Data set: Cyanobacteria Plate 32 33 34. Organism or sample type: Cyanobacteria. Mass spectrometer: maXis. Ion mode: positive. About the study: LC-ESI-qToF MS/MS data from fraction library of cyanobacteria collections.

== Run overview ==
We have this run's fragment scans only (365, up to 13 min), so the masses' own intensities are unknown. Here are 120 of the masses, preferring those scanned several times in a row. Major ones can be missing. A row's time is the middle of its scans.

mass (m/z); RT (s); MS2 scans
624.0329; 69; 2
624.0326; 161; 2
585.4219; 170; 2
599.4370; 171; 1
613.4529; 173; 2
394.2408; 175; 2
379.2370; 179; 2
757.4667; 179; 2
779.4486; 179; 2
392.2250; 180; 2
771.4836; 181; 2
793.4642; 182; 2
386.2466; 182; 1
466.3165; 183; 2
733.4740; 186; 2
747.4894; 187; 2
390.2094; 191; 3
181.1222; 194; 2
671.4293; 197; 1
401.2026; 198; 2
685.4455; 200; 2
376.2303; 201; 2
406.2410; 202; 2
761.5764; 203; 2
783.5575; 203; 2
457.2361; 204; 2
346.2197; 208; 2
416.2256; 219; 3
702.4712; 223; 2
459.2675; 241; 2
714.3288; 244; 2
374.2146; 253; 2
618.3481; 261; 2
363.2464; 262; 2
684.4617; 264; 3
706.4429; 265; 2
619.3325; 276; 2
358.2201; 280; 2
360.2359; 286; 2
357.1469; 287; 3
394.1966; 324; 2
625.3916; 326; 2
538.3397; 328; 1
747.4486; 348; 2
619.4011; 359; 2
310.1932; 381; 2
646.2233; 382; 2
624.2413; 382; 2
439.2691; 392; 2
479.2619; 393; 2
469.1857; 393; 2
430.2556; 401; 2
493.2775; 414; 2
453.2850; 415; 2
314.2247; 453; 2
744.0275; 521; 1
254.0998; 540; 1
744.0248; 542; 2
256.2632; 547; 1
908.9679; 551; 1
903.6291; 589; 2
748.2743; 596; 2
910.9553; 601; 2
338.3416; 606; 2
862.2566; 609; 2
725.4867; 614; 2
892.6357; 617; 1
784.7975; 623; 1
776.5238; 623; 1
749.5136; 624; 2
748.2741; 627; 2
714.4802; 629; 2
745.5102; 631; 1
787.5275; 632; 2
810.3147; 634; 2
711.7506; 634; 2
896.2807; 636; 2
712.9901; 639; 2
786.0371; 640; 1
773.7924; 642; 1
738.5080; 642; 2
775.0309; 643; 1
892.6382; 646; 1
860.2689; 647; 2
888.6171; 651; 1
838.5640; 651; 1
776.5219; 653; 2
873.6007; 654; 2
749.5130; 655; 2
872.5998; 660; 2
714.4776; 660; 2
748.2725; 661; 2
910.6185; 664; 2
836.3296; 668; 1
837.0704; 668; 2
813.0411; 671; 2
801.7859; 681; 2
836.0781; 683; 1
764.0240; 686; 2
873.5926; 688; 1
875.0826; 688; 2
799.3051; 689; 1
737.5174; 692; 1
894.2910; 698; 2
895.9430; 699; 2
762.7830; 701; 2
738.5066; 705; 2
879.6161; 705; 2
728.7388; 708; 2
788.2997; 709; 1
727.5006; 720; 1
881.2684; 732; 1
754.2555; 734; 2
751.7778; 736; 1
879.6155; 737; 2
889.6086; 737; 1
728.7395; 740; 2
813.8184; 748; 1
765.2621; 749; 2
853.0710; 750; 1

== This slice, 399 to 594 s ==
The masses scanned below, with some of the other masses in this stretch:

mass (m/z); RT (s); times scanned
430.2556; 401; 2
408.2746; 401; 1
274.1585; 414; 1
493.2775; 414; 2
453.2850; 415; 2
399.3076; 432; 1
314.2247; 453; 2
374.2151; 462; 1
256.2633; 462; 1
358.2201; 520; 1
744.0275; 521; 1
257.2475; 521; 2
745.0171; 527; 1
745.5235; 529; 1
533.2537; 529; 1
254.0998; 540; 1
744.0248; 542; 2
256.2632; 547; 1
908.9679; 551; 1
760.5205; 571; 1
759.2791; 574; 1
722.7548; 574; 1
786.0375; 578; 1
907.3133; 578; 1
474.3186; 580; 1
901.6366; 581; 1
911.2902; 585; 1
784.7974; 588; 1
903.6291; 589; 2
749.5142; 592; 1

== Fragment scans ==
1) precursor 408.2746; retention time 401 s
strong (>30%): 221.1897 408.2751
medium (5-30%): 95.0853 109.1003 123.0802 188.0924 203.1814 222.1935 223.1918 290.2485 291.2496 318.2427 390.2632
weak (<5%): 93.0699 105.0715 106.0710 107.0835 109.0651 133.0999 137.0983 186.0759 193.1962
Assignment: Ion formula probably C23H38NO5+. (p = 0.51).
Fragment ions:
95.0853 = C7H11+
109.1003 = C8H13+
123.0802 = C8H11O+
188.0924 = C8H14NO4+
193.1962 = C14H25+
221.1897 = C15H25O+ loss of C8H13NO4
290.2485 = C19H32NO+ loss of C4H6O4
318.2427 = C20H32NO2+ loss of C3H6O3
390.2632 = C23H36NO4+ loss of H2O
408.2751 = precursor

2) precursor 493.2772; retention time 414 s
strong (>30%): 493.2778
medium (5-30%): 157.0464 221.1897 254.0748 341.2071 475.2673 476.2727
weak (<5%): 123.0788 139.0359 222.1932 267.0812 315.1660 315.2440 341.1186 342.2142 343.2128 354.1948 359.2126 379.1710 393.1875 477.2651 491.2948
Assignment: Likely formula C25H42O8 ([M+Na]+, ion C25H42NaO8+). (p = 0.81).
Fragment ions:
123.0788 = C6H12NaO+
139.0359 = C5H8NaO3+
157.0464 = C5H10NaO4+
221.1897 = C15H25O+
341.1186 = C14H22NaO8+ loss of C11H20
341.2071 = C20H30NaO3+ loss of C5H12O5
342.2142 = C20H31NaO3+•
379.1710 = C18H28NaO7+ loss of C7H14O
393.1875 = C19H30NaO7+ loss of C6H12O
475.2673 = C25H40NaO7+ loss of H2O
493.2778 = precursor
Structure candidates for C25H42O8 [M+Na]+, most likely first:
16% CCCCCC(O)C=CC1C(=O)CC(O)C1CCCCCCC(=O)OC(CO)COC(C)=O
13% CCCCCC(O)C=CC1C(=O)CC(O)C1CCCCCCC(=O)OCC(CO)OC(C)=O
10% CCCCCC(O)C=CC1C(=O)CC(O)C1CCCCCCC(=O)OCC(O)COC(C)=O
61% not listed

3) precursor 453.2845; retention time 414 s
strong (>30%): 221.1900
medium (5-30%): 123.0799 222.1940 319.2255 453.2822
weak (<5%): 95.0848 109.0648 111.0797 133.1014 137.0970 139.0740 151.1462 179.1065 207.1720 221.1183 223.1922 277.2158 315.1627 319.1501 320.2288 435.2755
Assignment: Comes out with scan 2, and the two masses fit one molecule, C25H42O8, as [M+Na]+ there and [M+H-H2O]+ here. The ion is then C25H41O7+.
Fragment ions:
123.0799 = C8H11O+
221.1900 = C15H25O+
319.2255 = C20H31O3+ loss of C5H10O4
453.2822 = precursor

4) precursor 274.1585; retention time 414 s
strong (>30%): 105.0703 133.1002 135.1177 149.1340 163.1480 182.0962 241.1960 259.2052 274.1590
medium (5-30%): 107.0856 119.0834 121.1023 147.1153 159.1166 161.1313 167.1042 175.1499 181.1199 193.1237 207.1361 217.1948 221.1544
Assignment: Ion formula C20H20N+; adduct and structure open. This scan alone may not settle the call.

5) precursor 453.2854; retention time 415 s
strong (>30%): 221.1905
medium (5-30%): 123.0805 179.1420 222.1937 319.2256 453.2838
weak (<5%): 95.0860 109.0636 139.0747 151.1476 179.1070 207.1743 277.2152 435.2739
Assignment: Elutes with scan 2, and the two masses fit one molecule, C25H42O8, as [M+Na]+ there and [M+H-H2O]+ here. So this ion is probably C25H41O7+.
Fragment ions:
123.0805 = C8H11O+
179.1420 = C12H19O+
221.1905 = C15H25O+
319.2256 = C20H31O3+ loss of C5H10O4
453.2838 = precursor

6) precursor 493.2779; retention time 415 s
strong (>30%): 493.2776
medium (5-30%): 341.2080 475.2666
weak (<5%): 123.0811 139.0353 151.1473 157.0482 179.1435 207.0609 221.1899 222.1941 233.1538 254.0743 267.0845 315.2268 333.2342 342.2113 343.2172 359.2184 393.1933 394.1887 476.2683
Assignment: Likely formula C25H42O8 ([M+Na]+, ion C25H42NaO8+). (p = 0.81).
Fragment ions:
123.0811 = C8H11O+
151.1473 = C11H19+
179.1435 = C12H19O+
221.1899 = C15H25O+
233.1538 = C15H21O2+
341.2080 = C20H30NaO3+ loss of C5H12O5
359.2184 = C20H32NaO4+ loss of C5H10O4
475.2666 = C25H40NaO7+ loss of H2O
493.2776 = precursor
Structure candidates for C25H42O8 [M+Na]+, most likely first:
16% CCCCCC(O)C=CC1C(=O)CC(O)C1CCCCCCC(=O)OC(CO)COC(C)=O
13% CCCCCC(O)C=CC1C(=O)CC(O)C1CCCCCCC(=O)OCC(CO)OC(C)=O
10% CCCCCC(O)C=CC1C(=O)CC(O)C1CCCCCCC(=O)OCC(O)COC(C)=O
61% not listed

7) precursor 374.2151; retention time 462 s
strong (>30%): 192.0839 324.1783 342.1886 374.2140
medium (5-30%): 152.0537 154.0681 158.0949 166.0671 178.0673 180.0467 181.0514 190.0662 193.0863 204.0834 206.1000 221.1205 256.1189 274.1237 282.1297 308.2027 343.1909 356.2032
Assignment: Ion formula probably C22H32NO2S+. (p = 0.77).
Fragment ions:
152.0537 = C8H10NS+
154.0681 = C8H12NS+
178.0673 = C10H12NS+ loss of C12H20O2
180.0467 = C9H10NOS+ loss of C13H22O
181.0514 = C12H7NO+•
190.0662 = C14H8N+
192.0839 = C11H14NS+ loss of C11H18O2
204.0834 = C12H14NS+ loss of C10H18O2
206.1000 = C12H16NS+ loss of C10H16O2
324.1783 = C21H26NS+
342.1886 = C21H28NOS+ loss of CH4O
356.2032 = C22H30NOS+ loss of H2O
374.2140 = precursor

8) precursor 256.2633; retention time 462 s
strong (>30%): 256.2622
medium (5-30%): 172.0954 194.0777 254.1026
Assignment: Ion formula probably C16H34NO+.

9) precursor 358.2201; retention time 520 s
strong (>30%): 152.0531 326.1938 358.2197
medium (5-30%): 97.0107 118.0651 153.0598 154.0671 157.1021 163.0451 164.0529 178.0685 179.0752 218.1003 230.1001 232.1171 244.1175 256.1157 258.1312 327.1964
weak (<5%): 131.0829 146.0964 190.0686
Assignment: Likely formula C22H31NOS ([M+H]+, ion C22H32NOS+). (p = 0.79).
Fragment ions:
97.0107 = C5H5S+
118.0651 = C8H8N+
146.0964 = C10H12N+
152.0531 = C8H10NS+
153.0598 = C8H11NS+•
157.1021 = C12H13+
164.0529 = C9H10NS+ loss of C13H22O
178.0685 = C10H12NS+ loss of C12H20O
179.0752 = C10H13NS+•
190.0686 = C11H12NS+ loss of C11H20O
218.1003 = C13H16NS+ loss of C9H16O
230.1001 = C14H16NS+ loss of C8H16O
256.1157 = C16H18NS+ loss of C6H14O
258.1312 = C16H20NS+ loss of C6H12O
326.1938 = C21H28NS+ loss of CH4O
358.2197 = precursor
Structure candidates for C22H31NOS [M+H]+, most likely first:
11% C=CCC(CCC=CC=CCCC=Cc1csc(C2CC2C)n1)OC (in silico)
10% C=CCC(O)CCC(C)=CC=CCCC=Cc1csc(C2CC2C)n1
79% not listed

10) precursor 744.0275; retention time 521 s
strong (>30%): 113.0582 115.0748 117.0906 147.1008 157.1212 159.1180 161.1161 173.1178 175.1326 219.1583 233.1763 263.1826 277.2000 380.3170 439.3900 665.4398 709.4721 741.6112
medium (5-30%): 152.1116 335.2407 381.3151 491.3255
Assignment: Unassigned.

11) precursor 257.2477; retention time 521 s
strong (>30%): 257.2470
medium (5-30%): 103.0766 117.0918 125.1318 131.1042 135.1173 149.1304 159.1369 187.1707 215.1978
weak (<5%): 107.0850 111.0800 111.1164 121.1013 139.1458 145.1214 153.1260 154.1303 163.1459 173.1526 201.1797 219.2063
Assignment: Ion formula C16H33O2+; adduct and structure open. This scan alone may not settle the call.

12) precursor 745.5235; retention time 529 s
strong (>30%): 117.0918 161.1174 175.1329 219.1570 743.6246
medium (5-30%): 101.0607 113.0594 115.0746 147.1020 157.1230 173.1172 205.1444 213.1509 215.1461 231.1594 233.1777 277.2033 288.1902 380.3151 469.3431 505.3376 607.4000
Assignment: By mass alone: 157.1230 C9H17O2+, 147.1020 C7H15O3+, 117.0918 C6H13O2+, 101.0607 C5H9O2+.

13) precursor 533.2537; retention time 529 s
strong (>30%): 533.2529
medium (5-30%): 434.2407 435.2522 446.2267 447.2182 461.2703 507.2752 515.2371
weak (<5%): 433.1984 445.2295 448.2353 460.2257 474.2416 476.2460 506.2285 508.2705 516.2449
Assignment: Ion formula probably C33H33N4O3+. This scan alone may not settle the call. (p = 0.61).
Fragment ions:
435.2522 = C29H31N4+ loss of C4H2O3
445.2295 = C31H29N2O+ loss of C2H4N2O2
447.2182 = C29H27N4O+ loss of C4H6O2
448.2353 = C30H30N3O+ loss of C3H3NO2
460.2257 = C32H30NO2+ loss of CH3N3O
461.2703 = C31H33N4+ loss of C2O3
476.2460 = C32H32N2O2+•
506.2285 = C31H30N4O3+•
533.2529 = precursor

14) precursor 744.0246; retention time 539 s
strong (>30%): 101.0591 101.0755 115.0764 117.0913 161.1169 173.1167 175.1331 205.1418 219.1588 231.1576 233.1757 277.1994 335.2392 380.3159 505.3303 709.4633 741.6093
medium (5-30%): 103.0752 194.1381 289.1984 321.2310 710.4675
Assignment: By mass alone: 117.0913 C6H13O2+, 115.0764 C6H11O2+.

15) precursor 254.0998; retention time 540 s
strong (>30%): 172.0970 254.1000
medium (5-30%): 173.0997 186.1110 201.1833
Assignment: Likely formula C10H17NO5 ([M+Na]+, ion C10H17NNaO5+). (p = 0.72). Likely class: Carboxylic acids and derivatives. This scan alone may not settle the call.
Fragment ions:
172.0970 = C8H14NO3+ loss of C2H3NaO2
254.1000 = precursor
Structure candidates for C10H17NO5 [M+Na]+, most likely first:
28% 2-[acetyl(2-acetyloxyethyl)amino]ethyl acetate, CC(=O)OCCN(CCOC(C)=O)C(C)=O
5% CC(=O)OC1CN2CCC(O)C2C(O)C1O
4% (2-acetamido-3-acetyloxy-2-methylpropyl) acetate, CC(=O)NC(C)(COC(C)=O)COC(C)=O
3% CC(=O)OC1CCN2CC(O)C(O)C(O)C12
60% not listed

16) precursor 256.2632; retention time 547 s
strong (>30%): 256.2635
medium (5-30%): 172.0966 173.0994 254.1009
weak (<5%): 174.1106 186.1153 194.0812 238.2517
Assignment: Ion formula probably C16H34NO+.

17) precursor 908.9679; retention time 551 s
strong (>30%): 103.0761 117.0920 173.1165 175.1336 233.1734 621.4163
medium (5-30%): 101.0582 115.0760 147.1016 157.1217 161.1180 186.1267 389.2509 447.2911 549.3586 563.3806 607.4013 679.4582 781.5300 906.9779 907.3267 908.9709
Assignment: By mass alone: 117.0920 C6H13O2+, 115.0760 C6H11O2+, 103.0761 C5H11O2+.

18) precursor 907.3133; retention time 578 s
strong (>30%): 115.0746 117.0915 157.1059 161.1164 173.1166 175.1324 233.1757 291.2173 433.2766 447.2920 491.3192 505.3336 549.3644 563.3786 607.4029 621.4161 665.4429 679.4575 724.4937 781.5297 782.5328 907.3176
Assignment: By mass alone: 117.0915 C6H13O2+.

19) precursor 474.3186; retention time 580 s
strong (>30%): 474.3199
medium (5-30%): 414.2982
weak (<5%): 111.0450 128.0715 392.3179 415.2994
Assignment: Ion formula probably C26H45NNaO5+. (p = 0.83).
Fragment ions:
111.0450 = C6H7O2+
128.0715 = C6H10NO2+
392.3179 = C24H42NO3+ loss of C2H3NaO2
414.2982 = C24H41NNaO3+ loss of C2H4O2
474.3199 = precursor
Structure candidates for C26H45NO5 [M+Na]+, most likely first:
12% CC(=O)OC1CCC2(C)C3CCC(CC(=O)N(C)CCCO)C(C)C3C(O)CC2C1(C)C (in silico)
88% not listed

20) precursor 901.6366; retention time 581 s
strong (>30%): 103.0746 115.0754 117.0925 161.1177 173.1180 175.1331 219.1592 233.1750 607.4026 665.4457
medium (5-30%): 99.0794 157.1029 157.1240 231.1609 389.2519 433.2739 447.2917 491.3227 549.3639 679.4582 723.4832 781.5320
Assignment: No confident match or formula.

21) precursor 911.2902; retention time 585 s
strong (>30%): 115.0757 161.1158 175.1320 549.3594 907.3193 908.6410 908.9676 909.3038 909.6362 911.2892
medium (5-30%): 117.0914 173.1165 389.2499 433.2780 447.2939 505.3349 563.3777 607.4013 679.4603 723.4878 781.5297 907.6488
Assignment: By mass alone: 117.0914 C6H13O2+, 115.0757 C6H11O2+.

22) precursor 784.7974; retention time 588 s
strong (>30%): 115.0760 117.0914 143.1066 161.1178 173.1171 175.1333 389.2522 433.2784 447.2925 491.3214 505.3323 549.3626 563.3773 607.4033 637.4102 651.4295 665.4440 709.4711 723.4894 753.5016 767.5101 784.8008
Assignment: By mass alone: 117.0914 C6H13O2+, 115.0760 C6H11O2+.

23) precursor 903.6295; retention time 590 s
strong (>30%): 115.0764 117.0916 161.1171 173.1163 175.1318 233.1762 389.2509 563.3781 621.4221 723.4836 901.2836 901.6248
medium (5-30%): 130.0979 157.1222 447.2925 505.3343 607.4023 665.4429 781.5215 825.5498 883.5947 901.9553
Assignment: By mass alone: 117.0916 C6H13O2+, 115.0764 C6H11O2+.

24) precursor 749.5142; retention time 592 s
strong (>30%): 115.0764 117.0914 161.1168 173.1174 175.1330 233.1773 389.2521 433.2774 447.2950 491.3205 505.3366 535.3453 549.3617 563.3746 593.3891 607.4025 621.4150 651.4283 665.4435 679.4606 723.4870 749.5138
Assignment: By mass alone: 117.0914 C6H13O2+, 115.0764 C6H11O2+.

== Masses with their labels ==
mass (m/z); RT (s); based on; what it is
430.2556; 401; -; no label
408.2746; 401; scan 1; tentatively C23H38NO5+
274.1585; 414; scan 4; probably C20H20N+
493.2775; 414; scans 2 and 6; probably C25H42O8 [M+Na]+
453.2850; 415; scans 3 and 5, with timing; probably [M+H-H2O]+ of the molecule that gives 493.2775 (C25H42O8)
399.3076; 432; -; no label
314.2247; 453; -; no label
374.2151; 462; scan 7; tentatively C22H32NO2S+
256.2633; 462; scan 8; tentatively C16H34NO+
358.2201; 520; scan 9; probably C22H31NOS [M+H]+
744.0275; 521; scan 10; no label
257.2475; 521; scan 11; probably C16H33O2+
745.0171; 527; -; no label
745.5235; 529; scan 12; no label
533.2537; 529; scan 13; tentatively C33H33N4O3+
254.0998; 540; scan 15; probably C10H17NO5 [M+Na]+
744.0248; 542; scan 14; no label
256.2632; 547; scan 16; tentatively C16H34NO+
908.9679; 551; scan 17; no label
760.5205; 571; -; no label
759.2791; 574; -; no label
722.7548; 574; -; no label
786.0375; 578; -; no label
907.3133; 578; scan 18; no label
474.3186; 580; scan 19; tentatively C26H45NNaO5+
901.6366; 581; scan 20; no label
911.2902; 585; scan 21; no label
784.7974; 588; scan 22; no label
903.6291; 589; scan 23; no label
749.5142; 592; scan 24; no label

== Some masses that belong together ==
- At 414 s, 2 masses probably come from one molecule, C25H42O8: 493.2775 [M+Na]+ and 453.2850 [M+H-H2O]+.